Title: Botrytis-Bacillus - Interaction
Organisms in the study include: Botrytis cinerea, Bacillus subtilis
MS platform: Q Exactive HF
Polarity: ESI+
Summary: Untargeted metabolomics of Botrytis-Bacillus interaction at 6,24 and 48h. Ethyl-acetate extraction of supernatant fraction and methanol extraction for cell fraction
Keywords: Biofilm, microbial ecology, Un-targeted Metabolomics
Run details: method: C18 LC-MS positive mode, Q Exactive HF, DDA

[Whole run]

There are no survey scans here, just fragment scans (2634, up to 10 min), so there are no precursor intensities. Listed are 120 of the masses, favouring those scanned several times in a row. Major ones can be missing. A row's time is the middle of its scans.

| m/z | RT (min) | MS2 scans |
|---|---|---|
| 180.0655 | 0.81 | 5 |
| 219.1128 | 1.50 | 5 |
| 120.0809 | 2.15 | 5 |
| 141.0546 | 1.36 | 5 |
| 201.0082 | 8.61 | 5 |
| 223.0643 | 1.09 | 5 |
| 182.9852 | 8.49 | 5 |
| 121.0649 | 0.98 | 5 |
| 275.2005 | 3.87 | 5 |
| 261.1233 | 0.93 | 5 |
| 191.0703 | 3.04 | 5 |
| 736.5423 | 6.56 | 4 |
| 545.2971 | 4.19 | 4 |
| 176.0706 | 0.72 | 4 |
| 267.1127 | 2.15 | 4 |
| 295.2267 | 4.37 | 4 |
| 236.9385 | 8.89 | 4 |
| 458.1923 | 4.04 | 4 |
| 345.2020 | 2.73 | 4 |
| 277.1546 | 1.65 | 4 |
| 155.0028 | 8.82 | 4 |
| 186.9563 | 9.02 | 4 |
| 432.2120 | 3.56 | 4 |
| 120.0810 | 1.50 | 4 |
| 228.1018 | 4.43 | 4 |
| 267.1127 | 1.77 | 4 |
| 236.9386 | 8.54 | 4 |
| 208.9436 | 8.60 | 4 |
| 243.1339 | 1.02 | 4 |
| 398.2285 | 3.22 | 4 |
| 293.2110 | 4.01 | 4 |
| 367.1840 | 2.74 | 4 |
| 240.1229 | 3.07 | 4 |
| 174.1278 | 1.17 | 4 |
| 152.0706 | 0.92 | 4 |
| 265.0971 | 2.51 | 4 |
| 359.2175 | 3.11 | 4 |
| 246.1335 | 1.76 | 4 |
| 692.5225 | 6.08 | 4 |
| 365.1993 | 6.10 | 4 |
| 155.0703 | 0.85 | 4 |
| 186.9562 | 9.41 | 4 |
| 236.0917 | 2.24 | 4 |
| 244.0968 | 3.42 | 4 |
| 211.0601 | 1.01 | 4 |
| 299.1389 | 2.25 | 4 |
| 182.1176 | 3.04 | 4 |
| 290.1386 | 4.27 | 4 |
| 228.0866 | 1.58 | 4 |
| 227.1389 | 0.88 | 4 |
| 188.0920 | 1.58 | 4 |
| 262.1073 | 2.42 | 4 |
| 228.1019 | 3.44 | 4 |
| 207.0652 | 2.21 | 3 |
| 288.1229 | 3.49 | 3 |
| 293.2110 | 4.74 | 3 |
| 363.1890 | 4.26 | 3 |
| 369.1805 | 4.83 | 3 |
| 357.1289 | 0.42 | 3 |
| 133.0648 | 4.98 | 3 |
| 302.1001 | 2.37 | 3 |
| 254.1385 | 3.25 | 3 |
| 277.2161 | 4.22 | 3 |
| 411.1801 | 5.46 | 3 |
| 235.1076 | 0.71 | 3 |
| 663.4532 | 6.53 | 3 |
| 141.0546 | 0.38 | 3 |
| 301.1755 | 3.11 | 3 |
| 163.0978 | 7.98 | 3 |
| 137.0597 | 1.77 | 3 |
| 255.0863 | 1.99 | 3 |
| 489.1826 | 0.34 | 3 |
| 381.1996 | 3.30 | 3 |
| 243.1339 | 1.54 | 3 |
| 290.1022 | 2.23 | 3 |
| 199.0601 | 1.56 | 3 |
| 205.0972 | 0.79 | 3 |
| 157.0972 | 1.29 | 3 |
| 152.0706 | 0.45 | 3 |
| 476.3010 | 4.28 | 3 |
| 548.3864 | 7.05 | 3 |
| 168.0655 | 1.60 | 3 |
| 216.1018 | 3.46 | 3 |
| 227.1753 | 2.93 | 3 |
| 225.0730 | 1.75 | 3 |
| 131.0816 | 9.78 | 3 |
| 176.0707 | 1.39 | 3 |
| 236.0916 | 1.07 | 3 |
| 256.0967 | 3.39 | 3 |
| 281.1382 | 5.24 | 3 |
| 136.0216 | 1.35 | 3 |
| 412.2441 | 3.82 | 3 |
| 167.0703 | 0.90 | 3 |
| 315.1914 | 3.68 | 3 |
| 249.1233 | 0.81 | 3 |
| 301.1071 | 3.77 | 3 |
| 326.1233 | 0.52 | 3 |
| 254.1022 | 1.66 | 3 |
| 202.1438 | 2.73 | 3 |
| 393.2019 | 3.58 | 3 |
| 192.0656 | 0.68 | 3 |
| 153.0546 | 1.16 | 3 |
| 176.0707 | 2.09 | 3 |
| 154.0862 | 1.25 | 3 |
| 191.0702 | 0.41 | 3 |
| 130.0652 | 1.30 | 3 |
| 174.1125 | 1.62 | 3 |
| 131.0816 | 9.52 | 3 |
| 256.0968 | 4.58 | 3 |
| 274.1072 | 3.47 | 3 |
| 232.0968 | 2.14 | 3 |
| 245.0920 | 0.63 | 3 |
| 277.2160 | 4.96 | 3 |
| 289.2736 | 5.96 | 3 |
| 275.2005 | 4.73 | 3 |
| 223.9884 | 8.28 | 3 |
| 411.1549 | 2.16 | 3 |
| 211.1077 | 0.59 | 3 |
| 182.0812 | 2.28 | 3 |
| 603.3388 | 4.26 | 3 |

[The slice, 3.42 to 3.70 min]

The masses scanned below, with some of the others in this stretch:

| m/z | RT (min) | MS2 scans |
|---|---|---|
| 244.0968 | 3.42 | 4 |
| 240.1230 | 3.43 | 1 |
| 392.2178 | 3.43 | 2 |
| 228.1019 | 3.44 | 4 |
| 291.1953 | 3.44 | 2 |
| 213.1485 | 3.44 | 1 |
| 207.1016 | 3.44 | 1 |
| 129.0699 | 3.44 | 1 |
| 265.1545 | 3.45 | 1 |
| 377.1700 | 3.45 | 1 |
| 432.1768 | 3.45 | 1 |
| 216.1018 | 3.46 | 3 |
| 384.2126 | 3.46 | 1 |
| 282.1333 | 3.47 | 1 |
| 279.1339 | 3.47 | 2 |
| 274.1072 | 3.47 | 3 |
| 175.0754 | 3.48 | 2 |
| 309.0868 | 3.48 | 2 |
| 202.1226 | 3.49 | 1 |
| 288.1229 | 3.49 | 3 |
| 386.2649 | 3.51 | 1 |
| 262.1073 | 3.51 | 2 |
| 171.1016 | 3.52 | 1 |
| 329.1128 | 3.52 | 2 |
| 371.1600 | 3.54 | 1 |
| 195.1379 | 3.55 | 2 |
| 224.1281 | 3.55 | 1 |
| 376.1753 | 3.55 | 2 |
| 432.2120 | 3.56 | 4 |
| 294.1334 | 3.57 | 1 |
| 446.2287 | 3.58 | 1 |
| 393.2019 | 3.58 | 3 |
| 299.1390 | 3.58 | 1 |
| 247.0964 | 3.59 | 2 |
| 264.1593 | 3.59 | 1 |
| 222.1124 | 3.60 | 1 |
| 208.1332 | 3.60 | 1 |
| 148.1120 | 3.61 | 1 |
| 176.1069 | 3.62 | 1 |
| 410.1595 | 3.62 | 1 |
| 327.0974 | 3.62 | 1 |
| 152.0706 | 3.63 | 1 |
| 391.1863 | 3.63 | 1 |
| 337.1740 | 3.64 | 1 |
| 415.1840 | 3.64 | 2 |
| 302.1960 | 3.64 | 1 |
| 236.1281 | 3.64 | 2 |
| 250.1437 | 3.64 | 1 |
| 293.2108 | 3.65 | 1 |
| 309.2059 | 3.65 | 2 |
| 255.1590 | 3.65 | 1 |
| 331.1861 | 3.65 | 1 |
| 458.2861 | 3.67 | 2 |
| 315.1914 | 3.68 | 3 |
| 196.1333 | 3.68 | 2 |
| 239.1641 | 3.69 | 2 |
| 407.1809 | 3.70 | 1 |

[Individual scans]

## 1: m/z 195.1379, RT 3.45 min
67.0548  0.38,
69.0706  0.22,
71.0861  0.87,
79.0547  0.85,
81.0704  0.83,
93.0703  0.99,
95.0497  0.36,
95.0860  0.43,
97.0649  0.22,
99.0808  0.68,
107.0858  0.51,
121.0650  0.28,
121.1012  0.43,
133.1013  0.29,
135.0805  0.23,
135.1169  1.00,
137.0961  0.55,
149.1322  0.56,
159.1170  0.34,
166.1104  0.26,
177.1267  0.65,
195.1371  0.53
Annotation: Ion formula C12H19O2+; adduct and structure open. Estimated probability 1.00.
Assigned peaks:
  195.1371: precursor
  159.1170: C12H15+ (2 H2O lost)
  149.1322: C11H17+ (CH2O2 lost)
  137.0961: C9H13O+ (C3H6O lost)
  135.1169: C10H15+ (C2H4O2 lost)
  135.0805: C9H11O+ (C3H8O lost)
  133.1013: C10H13+ (C2H6O2 lost)
  121.1012: C9H13+ (C3H6O2 lost)
  121.0650: C8H9O+ (C4H10O lost)
  107.0858: C8H11+ (C4H8O2 lost)
  99.0808: C6H11O+ (C6H8O lost)
  97.0649: C6H9O+ (C6H10O lost)
  95.0860: C7H11+ (C5H8O2 lost)
  95.0497: C6H7O+ (C6H12O lost)
  93.0703: C7H9+ (C5H10O2 lost)
  81.0704: C6H9+ (C6H10O2 lost)
  79.0547: C6H7+ (C6H12O2 lost)
  71.0861: C5H11+ (C7H8O2 lost)
  69.0706: C5H9+ (C7H10O2 lost)
  67.0548: C5H7+ (C7H12O2 lost)

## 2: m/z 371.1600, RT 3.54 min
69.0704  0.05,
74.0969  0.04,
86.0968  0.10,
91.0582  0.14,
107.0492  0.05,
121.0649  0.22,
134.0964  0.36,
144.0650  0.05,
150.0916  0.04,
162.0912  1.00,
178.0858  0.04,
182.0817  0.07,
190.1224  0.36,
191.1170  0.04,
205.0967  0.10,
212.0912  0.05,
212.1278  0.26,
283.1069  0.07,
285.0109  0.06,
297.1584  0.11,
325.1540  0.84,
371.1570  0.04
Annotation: C20H23N2O5+; most likely C20H22N2O5 as [M+H]+. No structure assigned. Estimated probability 0.99. Class: Carboxylic acids and derivatives.
Assigned peaks:
  371.1570: precursor
  212.1278: C11H18NO3+ (C9H5NO2 lost)
  190.1224: C12H16NO+ (C8H7NO4 lost)
  182.0817: C9H12NO3+ (C11H11NO2 lost)
  162.0912: C10H12NO+
  150.0916: C9H12NO+
  144.0650: C6H10NO3+
  134.0964: C9H12N+
  121.0649: C8H9O+
  107.0492: C7H7O+
  86.0968: C5H12N+
  74.0969: C4H12N+
  69.0704: C5H9+

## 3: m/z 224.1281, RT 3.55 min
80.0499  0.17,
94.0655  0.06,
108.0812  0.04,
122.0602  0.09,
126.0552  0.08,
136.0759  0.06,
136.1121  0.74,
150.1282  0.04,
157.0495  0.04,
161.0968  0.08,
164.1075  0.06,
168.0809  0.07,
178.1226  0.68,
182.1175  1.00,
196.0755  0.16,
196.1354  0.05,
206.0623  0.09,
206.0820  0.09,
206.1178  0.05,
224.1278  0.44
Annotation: Ion formula C12H18NO3+; adduct and structure open. Estimated probability 1.00. Class: Carboxylic acids and derivatives.
Assigned peaks:
  224.1278: precursor
  206.1178: C12H16NO2+ (H2O lost)
  182.1175: C10H16NO2+ (C2H2O lost)
  178.1226: C11H16NO+ (CH2O2 lost)
  164.1075: C10H14NO+ (C2H4O2 lost)
  161.0968: C11H13O+ (CH5NO2 lost)
  136.1121: C9H14N+ (C3H4O3 lost)
  136.0759: C8H10NO+ (C4H8O2 lost)
  126.0552: C6H8NO2+ (C6H10O lost)
  122.0602: C7H8NO+ (C5H10O2 lost)
  108.0812: C7H10N+ (C5H8O3 lost)
  94.0655: C6H8N+ (C6H10O3 lost)
  80.0499: C5H6N+ (C7H12O3 lost)

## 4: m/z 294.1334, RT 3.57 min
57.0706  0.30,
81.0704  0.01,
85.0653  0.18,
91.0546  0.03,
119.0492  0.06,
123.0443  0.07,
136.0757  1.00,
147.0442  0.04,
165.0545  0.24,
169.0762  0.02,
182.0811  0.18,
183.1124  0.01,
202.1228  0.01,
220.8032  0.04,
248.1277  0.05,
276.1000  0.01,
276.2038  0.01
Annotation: C15H20NO5+; most likely C15H19NO5 as [M+H]+. No structure assigned. Estimated probability 0.99. Class: Carboxylic acids and derivatives.
Assigned peaks:
  182.0811: C9H12NO3+ (C6H8O2 lost)
  165.0545: C9H9O3+ (C6H11NO2 lost)
  136.0757: C8H10NO+ (C7H10O4 lost)
  123.0443: C7H7O2+ (C8H13NO3 lost)
  119.0492: C8H7O+ (C7H13NO4 lost)
  85.0653: C5H9O+
  57.0706: C4H9+

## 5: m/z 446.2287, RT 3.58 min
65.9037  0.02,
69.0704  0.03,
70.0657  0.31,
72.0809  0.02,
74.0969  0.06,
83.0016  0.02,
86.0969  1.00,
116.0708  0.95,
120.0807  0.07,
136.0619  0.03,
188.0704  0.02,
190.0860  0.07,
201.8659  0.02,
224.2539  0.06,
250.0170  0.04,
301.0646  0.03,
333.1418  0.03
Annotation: C23H32N3O6+; most likely C23H31N3O6 as [M+H]+. No structure assigned. Estimated probability 0.93. Class: Carboxylic acids and derivatives.
Assigned peaks:
  190.0860: C11H12NO2+
  120.0807: C8H10N+
  116.0708: C5H10NO2+
  86.0969: C5H12N+
  74.0969: C4H12N+
  70.0657: C4H8N+

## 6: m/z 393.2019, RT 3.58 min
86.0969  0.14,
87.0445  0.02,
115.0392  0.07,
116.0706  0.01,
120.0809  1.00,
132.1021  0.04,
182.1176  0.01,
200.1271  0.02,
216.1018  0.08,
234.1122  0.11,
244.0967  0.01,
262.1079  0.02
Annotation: C20H29N2O6+; most likely C20H28N2O6 as [M+H]+. No structure assigned. Estimated probability 0.99. Class: Carboxylic acids and derivatives.
Possible structures for C20H28N2O6 [M+H]+ (probability):
  CC(C)CC(NC(=O)C(Cc1ccccc1)NC(=O)CCCC(=O)O)C(=O)O (in silico) (16%)
  not listed (84%)
Assigned peaks:
  234.1122: C13H16NO3+ (C7H13NO3 lost)
  216.1018: C13H14NO2+ (C7H15NO4 lost)
  132.1021: C6H14NO2+
  120.0809: C8H10N+
  115.0392: C5H7O3+
  86.0969: C5H12N+

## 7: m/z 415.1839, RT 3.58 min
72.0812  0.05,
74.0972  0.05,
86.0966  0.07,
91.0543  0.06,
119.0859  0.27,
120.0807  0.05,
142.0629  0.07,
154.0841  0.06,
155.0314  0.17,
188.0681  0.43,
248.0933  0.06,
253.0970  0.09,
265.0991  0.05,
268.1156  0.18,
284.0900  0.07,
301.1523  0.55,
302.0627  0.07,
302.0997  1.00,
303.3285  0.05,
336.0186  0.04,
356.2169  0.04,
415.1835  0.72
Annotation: Elutes with scan 6, and the two masses fit one molecule, C20H28N2O6, as [M+H]+ there and [M+Na]+ here. That would make the ion C20H28N2NaO6+.
Possible structures for C20H28N2O6 [M+Na]+ (probability):
  CC(C)CC(NC(=O)C(Cc1ccccc1)NC(=O)CCCC(=O)O)C(=O)O (in silico) (9%)
  CC(C)CC(NC(=O)CCCC(=O)O)C(=O)NC(Cc1ccccc1)C(=O)O (in silico) (5%)
  not listed (86%)
Assigned peaks:
  415.1835: precursor
  301.1523: C15H22N2NaO3+ (C5H6O3 lost)
  284.0900: C14H15NNaO4+ (C6H13NO2 lost)
  268.1156: C11H19NNaO5+ (C9H9NO lost)
  248.0933: C13H14NO4+ (C7H14NNaO2 lost)
  188.0681: C9H11NNaO2+
  155.0314: C5H8NaO4+
  154.0841: C6H13NNaO2+
  142.0629: C8H9NNa+
  120.0807: C8H10N+
  119.0859: C9H11+
  91.0543: C7H7+
  86.0966: C5H12N+
  74.0972: C4H12N+
  72.0812: C4H10N+

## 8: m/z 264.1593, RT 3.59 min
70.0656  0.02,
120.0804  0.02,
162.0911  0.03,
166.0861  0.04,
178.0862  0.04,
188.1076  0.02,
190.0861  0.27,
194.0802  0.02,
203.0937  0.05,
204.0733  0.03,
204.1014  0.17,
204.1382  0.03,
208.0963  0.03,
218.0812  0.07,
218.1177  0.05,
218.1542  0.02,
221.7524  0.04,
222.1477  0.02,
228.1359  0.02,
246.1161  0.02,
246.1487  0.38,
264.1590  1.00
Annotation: C15H22NO3+; most likely C15H21NO3 as [M+H]+. No structure assigned. Estimated probability 0.90.
Possible structures for C15H21NO3 [M+H]+ (probability):
  Rhodocorane D, CC1=C(N)C(=O)C2(C(=O)C1=O)C(C)CCC2C(C)C (8%)
  CC(C)=CCCC(C)C1=C(O)C(N)=C(C)C(=O)C1=O (3%)
  C=CCn1c(O)c2c(c1O)CC1(CCCC)OC1C2 (3%)
  not listed (86%)
Assigned peaks:
  264.1590: precursor
  246.1487: C15H20NO2+ (H2O lost)
  218.1542: C14H20NO+ (CH2O2 lost)
  218.1177: C13H16NO2+ (C2H6O lost)
  204.1382: C13H18NO+ (C2H4O2 lost)
  203.0937: C12H13NO2+•
  190.0861: C11H12NO2+ (C4H10O lost)
  188.1076: C12H14NO+ (C3H8O2 lost)
  178.0862: C10H12NO2+ (C5H10O lost)
  166.0861: C9H12NO2+ (C6H10O lost)
  162.0911: C10H12NO+ (C5H10O2 lost)
  120.0804: C8H10N+ (C7H12O3 lost)
  70.0656: C4H8N+ (C11H14O3 lost)

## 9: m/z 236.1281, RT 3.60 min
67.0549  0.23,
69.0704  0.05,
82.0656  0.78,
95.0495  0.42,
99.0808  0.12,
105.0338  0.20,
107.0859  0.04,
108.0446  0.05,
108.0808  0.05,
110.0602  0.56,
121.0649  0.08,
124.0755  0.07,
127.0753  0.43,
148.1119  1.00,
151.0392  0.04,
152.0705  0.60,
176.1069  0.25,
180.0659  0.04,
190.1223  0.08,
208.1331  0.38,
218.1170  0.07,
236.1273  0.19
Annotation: C13H18NO3+; most likely C13H17NO3 as [M+H]+. No structure assigned. Estimated probability 0.85.
Assigned peaks:
  236.1273: precursor
  208.1331: C12H18NO2+ (CO lost)
  190.1223: C12H16NO+ (CH2O2 lost)
  180.0659: C9H10NO3+ (C4H8 lost)
  176.1069: C11H14NO+ (C2H4O2 lost)
  152.0705: C8H10NO2+ (C5H8O lost)
  151.0392: C8H7O3+ (C5H11N lost)
  148.1119: C10H14N+ (C3H4O3 lost)
  127.0753: C7H11O2+ (C6H7NO lost)
  124.0755: C7H10NO+ (C6H8O2 lost)
  121.0649: C8H9O+ (C5H9NO2 lost)
  110.0602: C6H8NO+ (C7H10O2 lost)
  108.0808: C7H10N+ (C6H8O3 lost)
  108.0446: C6H6NO+ (C7H12O2 lost)
  105.0338: C7H5O+ (C6H13NO2 lost)
  99.0808: C6H11O+ (C7H7NO2 lost)
  95.0495: C6H7O+ (C7H11NO2 lost)
  82.0656: C5H8N+ (C8H10O3 lost)
  69.0704: C5H9+ (C8H9NO3 lost)
  67.0549: C5H7+ (C8H11NO3 lost)

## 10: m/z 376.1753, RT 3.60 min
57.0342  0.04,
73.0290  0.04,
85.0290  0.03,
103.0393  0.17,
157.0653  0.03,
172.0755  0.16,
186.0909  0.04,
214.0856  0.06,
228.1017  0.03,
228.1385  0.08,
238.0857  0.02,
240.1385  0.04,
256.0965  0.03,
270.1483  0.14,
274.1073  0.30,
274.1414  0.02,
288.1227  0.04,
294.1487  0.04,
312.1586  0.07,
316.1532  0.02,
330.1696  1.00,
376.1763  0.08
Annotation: C20H26NO6+; most likely C20H25NO6 as [M+H]+. No structure assigned.

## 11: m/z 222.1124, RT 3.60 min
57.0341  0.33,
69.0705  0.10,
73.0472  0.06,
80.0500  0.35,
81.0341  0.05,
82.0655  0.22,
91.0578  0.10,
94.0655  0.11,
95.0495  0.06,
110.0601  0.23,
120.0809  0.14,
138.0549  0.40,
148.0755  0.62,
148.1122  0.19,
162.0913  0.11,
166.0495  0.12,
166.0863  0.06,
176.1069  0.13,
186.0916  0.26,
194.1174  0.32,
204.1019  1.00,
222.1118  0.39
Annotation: C12H16NO3+; most likely C12H15NO3 as [M+H]+. No structure assigned. Estimated probability 0.82.
Assigned peaks:
  222.1118: precursor
  204.1019: C12H14NO2+ (H2O lost)
  194.1174: C11H16NO2+ (CO lost)
  186.0916: C12H12NO+ (2 H2O lost)
  176.1069: C11H14NO+ (CH2O2 lost)
  166.0863: C9H12NO2+ (C3H4O lost)
  166.0495: C8H8NO3+ (C4H8 lost)
  162.0913: C10H12NO+ (C2H4O2 lost)
  148.1122: C10H14N+ (C2H2O3 lost)
  148.0755: C9H10NO+ (C3H6O2 lost)
  138.0549: C7H8NO2+ (C5H8O lost)
  120.0809: C8H10N+ (C4H6O3 lost)
  110.0601: C6H8NO+ (C6H8O2 lost)
  95.0495: C6H7O+ (C6H9NO2 lost)
  94.0655: C6H8N+ (C6H8O3 lost)
  82.0655: C5H8N+ (C7H8O3 lost)
  81.0341: C5H5O+ (C7H11NO2 lost)
  80.0500: C5H6N+ (C7H10O3 lost)
  69.0705: C5H9+ (C7H7NO3 lost)
  57.0341: C3H5O+ (C9H11NO2 lost)

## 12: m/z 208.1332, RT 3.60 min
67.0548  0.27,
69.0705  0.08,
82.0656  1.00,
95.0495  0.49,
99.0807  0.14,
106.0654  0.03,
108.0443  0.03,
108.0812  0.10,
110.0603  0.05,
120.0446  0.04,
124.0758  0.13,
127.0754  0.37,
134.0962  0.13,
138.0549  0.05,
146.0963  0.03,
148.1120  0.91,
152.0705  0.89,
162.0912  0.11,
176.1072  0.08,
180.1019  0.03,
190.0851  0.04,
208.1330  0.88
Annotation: Ion formula C12H18NO2+; adduct and structure open. Estimated probability 0.99.
Assigned peaks:
  208.1330: precursor
  176.1072: C11H14NO+ (CH4O lost)
  162.0912: C10H12NO+ (C2H6O lost)
  152.0705: C8H10NO2+ (C4H8 lost)
  148.1120: C10H14N+ (C2H4O2 lost)
  138.0549: C7H8NO2+ (C5H10 lost)
  134.0962: C9H12N+ (C3H6O2 lost)
  127.0754: C7H11O2+ (C5H7N lost)
  124.0758: C7H10NO+ (C5H8O lost)
  110.0603: C6H8NO+ (C6H10O lost)
  108.0812: C7H10N+ (C5H8O2 lost)
  99.0807: C6H11O+ (C6H7NO lost)
  95.0495: C6H7O+ (C6H11NO lost)
  82.0656: C5H8N+ (C7H10O2 lost)
  69.0705: C5H9+ (C7H9NO2 lost)
  67.0548: C5H7+ (C7H11NO2 lost)

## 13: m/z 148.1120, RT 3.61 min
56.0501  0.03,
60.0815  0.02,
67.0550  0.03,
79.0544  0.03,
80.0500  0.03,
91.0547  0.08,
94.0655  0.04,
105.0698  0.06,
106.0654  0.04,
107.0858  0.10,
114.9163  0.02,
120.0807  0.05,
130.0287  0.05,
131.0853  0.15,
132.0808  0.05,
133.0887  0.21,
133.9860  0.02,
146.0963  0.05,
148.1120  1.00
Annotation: Ion formula C10H14N+; adduct and structure open. Estimated probability 1.00.
Assigned peaks:
  148.1120: precursor
  132.0808: C9H10N+ (CH4 lost)
  131.0853: C10H11+ (NH3 lost)
  120.0807: C8H10N+ (C2H4 lost)
  107.0858: C8H11+ (C2H3N lost)
  106.0654: C7H8N+ (C3H6 lost)
  105.0698: C8H9+ (C2H5N lost)
  94.0655: C6H8N+ (C4H6 lost)
  91.0547: C7H7+ (C3H7N lost)
  80.0500: C5H6N+ (C5H8 lost)
  79.0544: C6H7+ (C4H7N lost)
  67.0550: C5H7+ (C5H7N lost)
  60.0815: C3H10N+ (C7H4 lost)
  56.0501: C3H6N+ (C7H8 lost)

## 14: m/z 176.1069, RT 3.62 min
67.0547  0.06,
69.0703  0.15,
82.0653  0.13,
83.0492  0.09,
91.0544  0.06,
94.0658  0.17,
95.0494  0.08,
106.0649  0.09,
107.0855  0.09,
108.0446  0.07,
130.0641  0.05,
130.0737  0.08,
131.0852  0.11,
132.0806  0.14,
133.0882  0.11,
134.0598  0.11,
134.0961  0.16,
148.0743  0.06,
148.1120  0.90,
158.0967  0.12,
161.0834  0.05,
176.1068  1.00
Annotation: Ion formula C11H14NO+; adduct and structure open. Estimated probability 0.99.
Assigned peaks:
  176.1068: precursor
  158.0967: C11H12N+ (H2O lost)
  148.1120: C10H14N+ (CO lost)
  134.0961: C9H12N+ (C2H2O lost)
  134.0598: C8H8NO+ (C3H6 lost)
  132.0806: C9H10N+ (C2H4O lost)
  131.0852: C10H11+ (CH3NO lost)
  108.0446: C6H6NO+ (C5H8 lost)
  107.0855: C8H11+ (C3H3NO lost)
  106.0649: C7H8N+ (C4H6O lost)
  95.0494: C6H7O+ (C5H7N lost)
  94.0658: C6H8N+ (C5H6O lost)
  91.0544: C7H7+ (C4H7NO lost)
  83.0492: C5H7O+ (C6H7N lost)
  82.0653: C5H8N+ (C6H6O lost)
  69.0703: C5H9+ (C6H5NO lost)
  67.0547: C5H7+ (C6H7NO lost)

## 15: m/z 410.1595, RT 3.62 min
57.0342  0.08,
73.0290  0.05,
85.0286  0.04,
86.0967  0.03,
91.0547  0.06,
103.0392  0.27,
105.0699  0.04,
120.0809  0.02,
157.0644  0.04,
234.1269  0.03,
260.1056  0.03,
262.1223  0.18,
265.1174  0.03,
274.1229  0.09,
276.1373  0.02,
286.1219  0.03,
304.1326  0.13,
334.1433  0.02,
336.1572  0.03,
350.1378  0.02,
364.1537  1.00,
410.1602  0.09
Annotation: Best ion formula, uncertain: C23H24NO6+.

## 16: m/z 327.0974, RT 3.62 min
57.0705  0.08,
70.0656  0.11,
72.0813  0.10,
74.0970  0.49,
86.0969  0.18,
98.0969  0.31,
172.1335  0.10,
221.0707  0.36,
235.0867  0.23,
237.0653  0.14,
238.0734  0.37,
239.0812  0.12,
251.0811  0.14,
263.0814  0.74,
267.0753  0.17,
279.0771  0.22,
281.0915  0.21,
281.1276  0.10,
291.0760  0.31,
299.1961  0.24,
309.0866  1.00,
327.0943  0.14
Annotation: Ion formula C17H15N2O5+; adduct and structure open. May be an in-source fragment.

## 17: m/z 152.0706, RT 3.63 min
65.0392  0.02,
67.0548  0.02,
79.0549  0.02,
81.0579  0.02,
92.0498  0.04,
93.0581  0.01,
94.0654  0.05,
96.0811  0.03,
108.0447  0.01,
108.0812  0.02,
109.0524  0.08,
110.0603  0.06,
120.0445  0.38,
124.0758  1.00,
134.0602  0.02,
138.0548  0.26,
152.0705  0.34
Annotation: Ion formula C8H10NO2+; adduct and structure open. Estimated probability 1.00.
Assigned peaks:
  152.0705: precursor
  138.0548: C7H8NO2+ (CH2 lost)
  124.0758: C7H10NO+ (CO lost)
  120.0445: C7H6NO+ (CH4O lost)
  110.0603: C6H8NO+ (C2H2O lost)
  94.0654: C6H8N+ (C2H2O2 lost)
  92.0498: C6H6N+ (C2H4O2 lost)

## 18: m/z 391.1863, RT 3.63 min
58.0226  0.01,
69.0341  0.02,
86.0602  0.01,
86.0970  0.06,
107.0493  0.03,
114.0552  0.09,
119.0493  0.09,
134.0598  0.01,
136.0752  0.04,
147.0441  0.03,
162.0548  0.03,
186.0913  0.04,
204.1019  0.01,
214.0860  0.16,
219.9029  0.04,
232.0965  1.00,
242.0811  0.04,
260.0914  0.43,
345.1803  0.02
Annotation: C20H27N2O6+; most likely C20H26N2O6 as [M+H]+. No structure assigned. Estimated probability 0.95. Class: Carboxylic acids and derivatives.
Assigned peaks:
  260.0914: C14H14NO4+ (C6H13NO2 lost)
  242.0811: C14H12NO3+ (C6H15NO3 lost)
  232.0965: C13H14NO3+ (C7H13NO3 lost)
  214.0860: C13H12NO2+ (C7H15NO4 lost)
  119.0493: C8H7O+
  114.0552: C5H8NO2+
  86.0970: C5H12N+

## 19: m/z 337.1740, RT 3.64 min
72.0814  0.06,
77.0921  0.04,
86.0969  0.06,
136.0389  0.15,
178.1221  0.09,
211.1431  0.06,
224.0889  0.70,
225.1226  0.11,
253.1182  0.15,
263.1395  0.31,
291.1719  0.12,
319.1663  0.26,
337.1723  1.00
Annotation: Best ion formula, uncertain: C15H26N2NaO5+. A better scan would help confirm this. Estimated probability 0.68.
Assigned peaks:
  337.1723: precursor
  263.1395: C14H19N2O3+
  253.1182: C12H17N2O4+
  224.0889: C9H15NNaO4+ (C6H11NO lost)
  211.1431: C9H20N2NaO2+ (C6H6O3 lost)
  136.0389: C7H6NO2+
  86.0969: C5H12N+
  72.0814: C4H10N+

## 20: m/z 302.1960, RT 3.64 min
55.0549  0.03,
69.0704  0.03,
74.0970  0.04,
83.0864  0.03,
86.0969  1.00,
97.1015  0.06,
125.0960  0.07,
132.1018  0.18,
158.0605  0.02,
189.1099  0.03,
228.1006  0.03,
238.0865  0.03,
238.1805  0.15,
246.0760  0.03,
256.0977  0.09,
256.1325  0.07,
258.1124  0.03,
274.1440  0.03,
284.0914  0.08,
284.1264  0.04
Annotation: C15H28NO5+; most likely C15H27NO5 as [M+H]+. No structure assigned. Estimated probability 0.96. Class: Carboxylic acids and derivatives.
Possible structures for C15H27NO5 [M+H]+ (probability):
  9-[[(1S)-1-carboxy-3-methylbutyl]amino]-9-oxononanoic acid, CC(C)CC(NC(=O)CCCCCCCC(=O)O)C(=O)O (in silico) (15%)
  CCC(C)C(NC(=O)CCCCCCCC(=O)O)C(=O)O (in silico) (6%)
  not listed (79%)
Assigned peaks:
  238.1805: C14H24NO2+ (CH2O2 + H2O lost)
  132.1018: C6H14NO2+ (C9H14O3 lost)
  125.0960: C8H13O+ (C7H15NO4 lost)
  97.1015: C7H13+
  86.0969: C5H12N+

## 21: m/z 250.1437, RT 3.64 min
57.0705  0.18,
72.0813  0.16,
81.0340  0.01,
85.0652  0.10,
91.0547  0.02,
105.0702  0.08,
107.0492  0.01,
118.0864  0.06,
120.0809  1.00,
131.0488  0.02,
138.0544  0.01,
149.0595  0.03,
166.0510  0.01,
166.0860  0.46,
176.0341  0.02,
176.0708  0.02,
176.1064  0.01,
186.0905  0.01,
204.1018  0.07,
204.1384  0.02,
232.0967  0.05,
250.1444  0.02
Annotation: Ion formula C14H20NO3+; adduct and structure open. Estimated probability 1.00. Class: Carboxylic acids and derivatives.
Assigned peaks:
  250.1444: precursor
  204.1018: C12H14NO2+ (C2H6O lost)
  166.0860: C9H12NO2+ (C5H8O lost)
  120.0809: C8H10N+ (C6H10O3 lost)
  118.0864: C5H12NO2+ (C9H8O lost)
  105.0702: C8H9+ (C6H11NO3 lost)
  85.0652: C5H9O+ (C9H11NO2 lost)
  72.0813: C4H10N+ (C10H10O3 lost)
  57.0705: C4H9+ (C10H11NO3 lost)

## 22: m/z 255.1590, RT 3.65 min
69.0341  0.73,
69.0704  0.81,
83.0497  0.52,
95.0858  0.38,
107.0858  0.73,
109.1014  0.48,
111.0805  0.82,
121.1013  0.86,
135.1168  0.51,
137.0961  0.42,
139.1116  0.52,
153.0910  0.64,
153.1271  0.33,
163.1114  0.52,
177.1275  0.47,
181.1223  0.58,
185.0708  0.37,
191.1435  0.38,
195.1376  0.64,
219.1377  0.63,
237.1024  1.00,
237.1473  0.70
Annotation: C14H23O4+; most likely C14H22O4 as [M+H]+. No structure assigned. Estimated probability 0.91.
Assigned peaks:
  219.1377: C14H19O2+ (2 H2O lost)
  195.1376: C12H19O2+ (C2H4O2 lost)
  191.1435: C13H19O+ (CH2O2 + H2O lost)
  181.1223: C11H17O2+ (C3H6O2 lost)
  177.1275: C12H17O+ (C2H6O3 lost)
  163.1114: C11H15O+ (C3H8O3 lost)
  153.1271: C10H17O+ (C4H6O3 lost)
  153.0910: C9H13O2+ (C5H10O2 lost)
  139.1116: C9H15O+ (C5H8O3 lost)
  137.0961: C9H13O+ (C5H10O3 lost)
  135.1168: C10H15+ (C4H8O4 lost)
  121.1013: C9H13+ (C5H10O4 lost)
  111.0805: C7H11O+ (C7H12O3 lost)
  109.1014: C8H13+ (C6H10O4 lost)
  107.0858: C8H11+ (C6H12O4 lost)
  95.0858: C7H11+ (C7H12O4 lost)
  83.0497: C5H7O+ (C9H16O3 lost)
  69.0704: C5H9+ (C9H14O4 lost)
  69.0341: C4H5O+ (C10H18O3 lost)

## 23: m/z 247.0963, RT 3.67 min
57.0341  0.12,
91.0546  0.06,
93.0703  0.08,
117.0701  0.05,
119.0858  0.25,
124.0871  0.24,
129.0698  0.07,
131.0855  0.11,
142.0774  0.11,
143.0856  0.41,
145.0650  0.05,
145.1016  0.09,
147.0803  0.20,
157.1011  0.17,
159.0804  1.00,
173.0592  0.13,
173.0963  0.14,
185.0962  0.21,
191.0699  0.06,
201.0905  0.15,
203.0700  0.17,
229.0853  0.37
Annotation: Ion formula C14H15O4+; adduct and structure open. Estimated probability 1.00.
Possible structures for C14H14O4 [M+H]+ (probability):
  Cc1c2c(cc3c1C(=O)C(C)(O)C3)C(=O)OCC2 (8%)
  7-hydroxy-4,8-dimethyl-6-propanoylchromen-2-one, CCC(=O)c1cc2c(C)cc(=O)oc2c(C)c1O (3%)
  not listed (89%)
Assigned peaks:
  203.0700: C12H11O3+ (C2H4O lost)
  191.0699: C11H11O3+ (C3H4O lost)
  185.0962: C13H13O+ (CH2O3 lost)
  173.0963: C12H13O+ (C2H2O3 lost)
  173.0592: C11H9O2+ (C3H6O2 lost)
  159.0804: C11H11O+ (C3H4O3 lost)
  157.1011: C12H13+ (C2H2O4 lost)
  147.0803: C10H11O+ (C4H4O3 lost)
  145.1016: C11H13+ (C3H2O4 lost)
  145.0650: C10H9O+ (C4H6O3 lost)
  143.0856: C11H11+ (C3H4O4 lost)
  142.0774: C11H10+•
  131.0855: C10H11+ (C4H4O4 lost)
  129.0698: C10H9+ (C4H6O4 lost)
  119.0858: C9H11+ (C5H4O4 lost)
  117.0701: C9H9+ (C5H6O4 lost)
  93.0703: C7H9+ (C7H6O4 lost)
  91.0546: C7H7+ (C7H8O4 lost)
  57.0341: C3H5O+ (C11H10O3 lost)

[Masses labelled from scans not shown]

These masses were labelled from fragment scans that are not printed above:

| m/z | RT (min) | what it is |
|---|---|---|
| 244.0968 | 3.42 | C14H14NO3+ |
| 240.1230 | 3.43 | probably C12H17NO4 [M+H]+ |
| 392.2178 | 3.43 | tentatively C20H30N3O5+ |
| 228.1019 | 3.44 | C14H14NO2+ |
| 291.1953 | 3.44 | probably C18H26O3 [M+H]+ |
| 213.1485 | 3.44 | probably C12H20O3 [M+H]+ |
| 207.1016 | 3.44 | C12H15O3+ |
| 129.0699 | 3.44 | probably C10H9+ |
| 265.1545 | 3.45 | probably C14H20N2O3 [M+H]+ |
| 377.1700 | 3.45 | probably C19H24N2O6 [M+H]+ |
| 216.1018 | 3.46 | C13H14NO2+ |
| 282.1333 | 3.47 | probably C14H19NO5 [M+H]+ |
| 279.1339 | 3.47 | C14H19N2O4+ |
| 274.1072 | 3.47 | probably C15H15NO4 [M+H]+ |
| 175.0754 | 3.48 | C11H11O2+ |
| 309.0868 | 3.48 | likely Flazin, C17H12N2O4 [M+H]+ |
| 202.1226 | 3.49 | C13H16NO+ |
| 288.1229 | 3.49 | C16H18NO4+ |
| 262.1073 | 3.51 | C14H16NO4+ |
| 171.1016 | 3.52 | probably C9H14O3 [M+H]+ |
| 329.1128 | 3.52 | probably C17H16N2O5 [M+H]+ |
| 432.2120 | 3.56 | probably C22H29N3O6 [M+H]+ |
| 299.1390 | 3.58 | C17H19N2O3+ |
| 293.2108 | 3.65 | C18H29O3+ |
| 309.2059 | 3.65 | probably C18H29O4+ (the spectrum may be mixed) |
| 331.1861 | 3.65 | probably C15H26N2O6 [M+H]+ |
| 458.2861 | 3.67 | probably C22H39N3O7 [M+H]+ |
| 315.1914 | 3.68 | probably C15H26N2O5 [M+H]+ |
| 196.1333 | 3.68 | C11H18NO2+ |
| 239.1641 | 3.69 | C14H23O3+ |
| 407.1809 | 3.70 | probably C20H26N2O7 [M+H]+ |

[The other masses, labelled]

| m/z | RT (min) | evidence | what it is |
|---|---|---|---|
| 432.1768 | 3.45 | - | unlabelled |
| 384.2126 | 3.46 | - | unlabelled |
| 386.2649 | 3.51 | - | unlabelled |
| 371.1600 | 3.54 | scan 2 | probably C20H22N2O5 [M+H]+ |
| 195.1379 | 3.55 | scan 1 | C12H19O2+ |
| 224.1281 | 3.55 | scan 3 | C12H18NO3+ |
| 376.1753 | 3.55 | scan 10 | probably C20H25NO6 [M+H]+ |
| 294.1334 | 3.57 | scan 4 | probably C15H19NO5 [M+H]+ |
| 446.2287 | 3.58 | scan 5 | probably C23H31N3O6 [M+H]+ |
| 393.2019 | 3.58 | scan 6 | probably C20H28N2O6 [M+H]+ |
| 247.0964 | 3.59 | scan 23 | C14H15O4+ |
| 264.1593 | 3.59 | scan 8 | probably C15H21NO3 [M+H]+ |
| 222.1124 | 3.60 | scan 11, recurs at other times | probably C12H15NO3 [M+H]+ (perhaps background, or a peak's tail) |
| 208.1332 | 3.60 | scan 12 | C12H18NO2+ |
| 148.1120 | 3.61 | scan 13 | C10H14N+ |
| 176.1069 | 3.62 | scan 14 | C11H14NO+ |
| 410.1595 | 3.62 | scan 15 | tentatively C23H24NO6+ |
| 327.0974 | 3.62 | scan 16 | probably C17H15N2O5+ |
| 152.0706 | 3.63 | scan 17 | C8H10NO2+ |
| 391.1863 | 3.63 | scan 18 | probably C20H26N2O6 [M+H]+ |
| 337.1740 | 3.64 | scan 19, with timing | probably [M+Na]+ of the molecule that gives 315.1914 (C15H26N2O5) |
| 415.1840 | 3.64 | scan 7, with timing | probably [M+Na]+ of the molecule that gives 393.2019 (C20H28N2O6) |
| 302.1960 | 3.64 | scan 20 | probably C15H27NO5 [M+H]+ |
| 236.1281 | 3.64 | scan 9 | probably C13H17NO3 [M+H]+ |
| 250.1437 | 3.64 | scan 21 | C14H20NO3+ |
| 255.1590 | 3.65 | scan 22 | probably C14H22O4 [M+H]+ |

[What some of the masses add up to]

- At 3.58 min, 2 masses probably come from one molecule, C20H28N2O6: 393.2019 [M+H]+ and 415.1840 [M+Na]+.
- At 3.68 min, 2 masses probably come from one molecule, C15H26N2O5: 315.1914 [M+H]+ and 337.1740 [M+Na]+.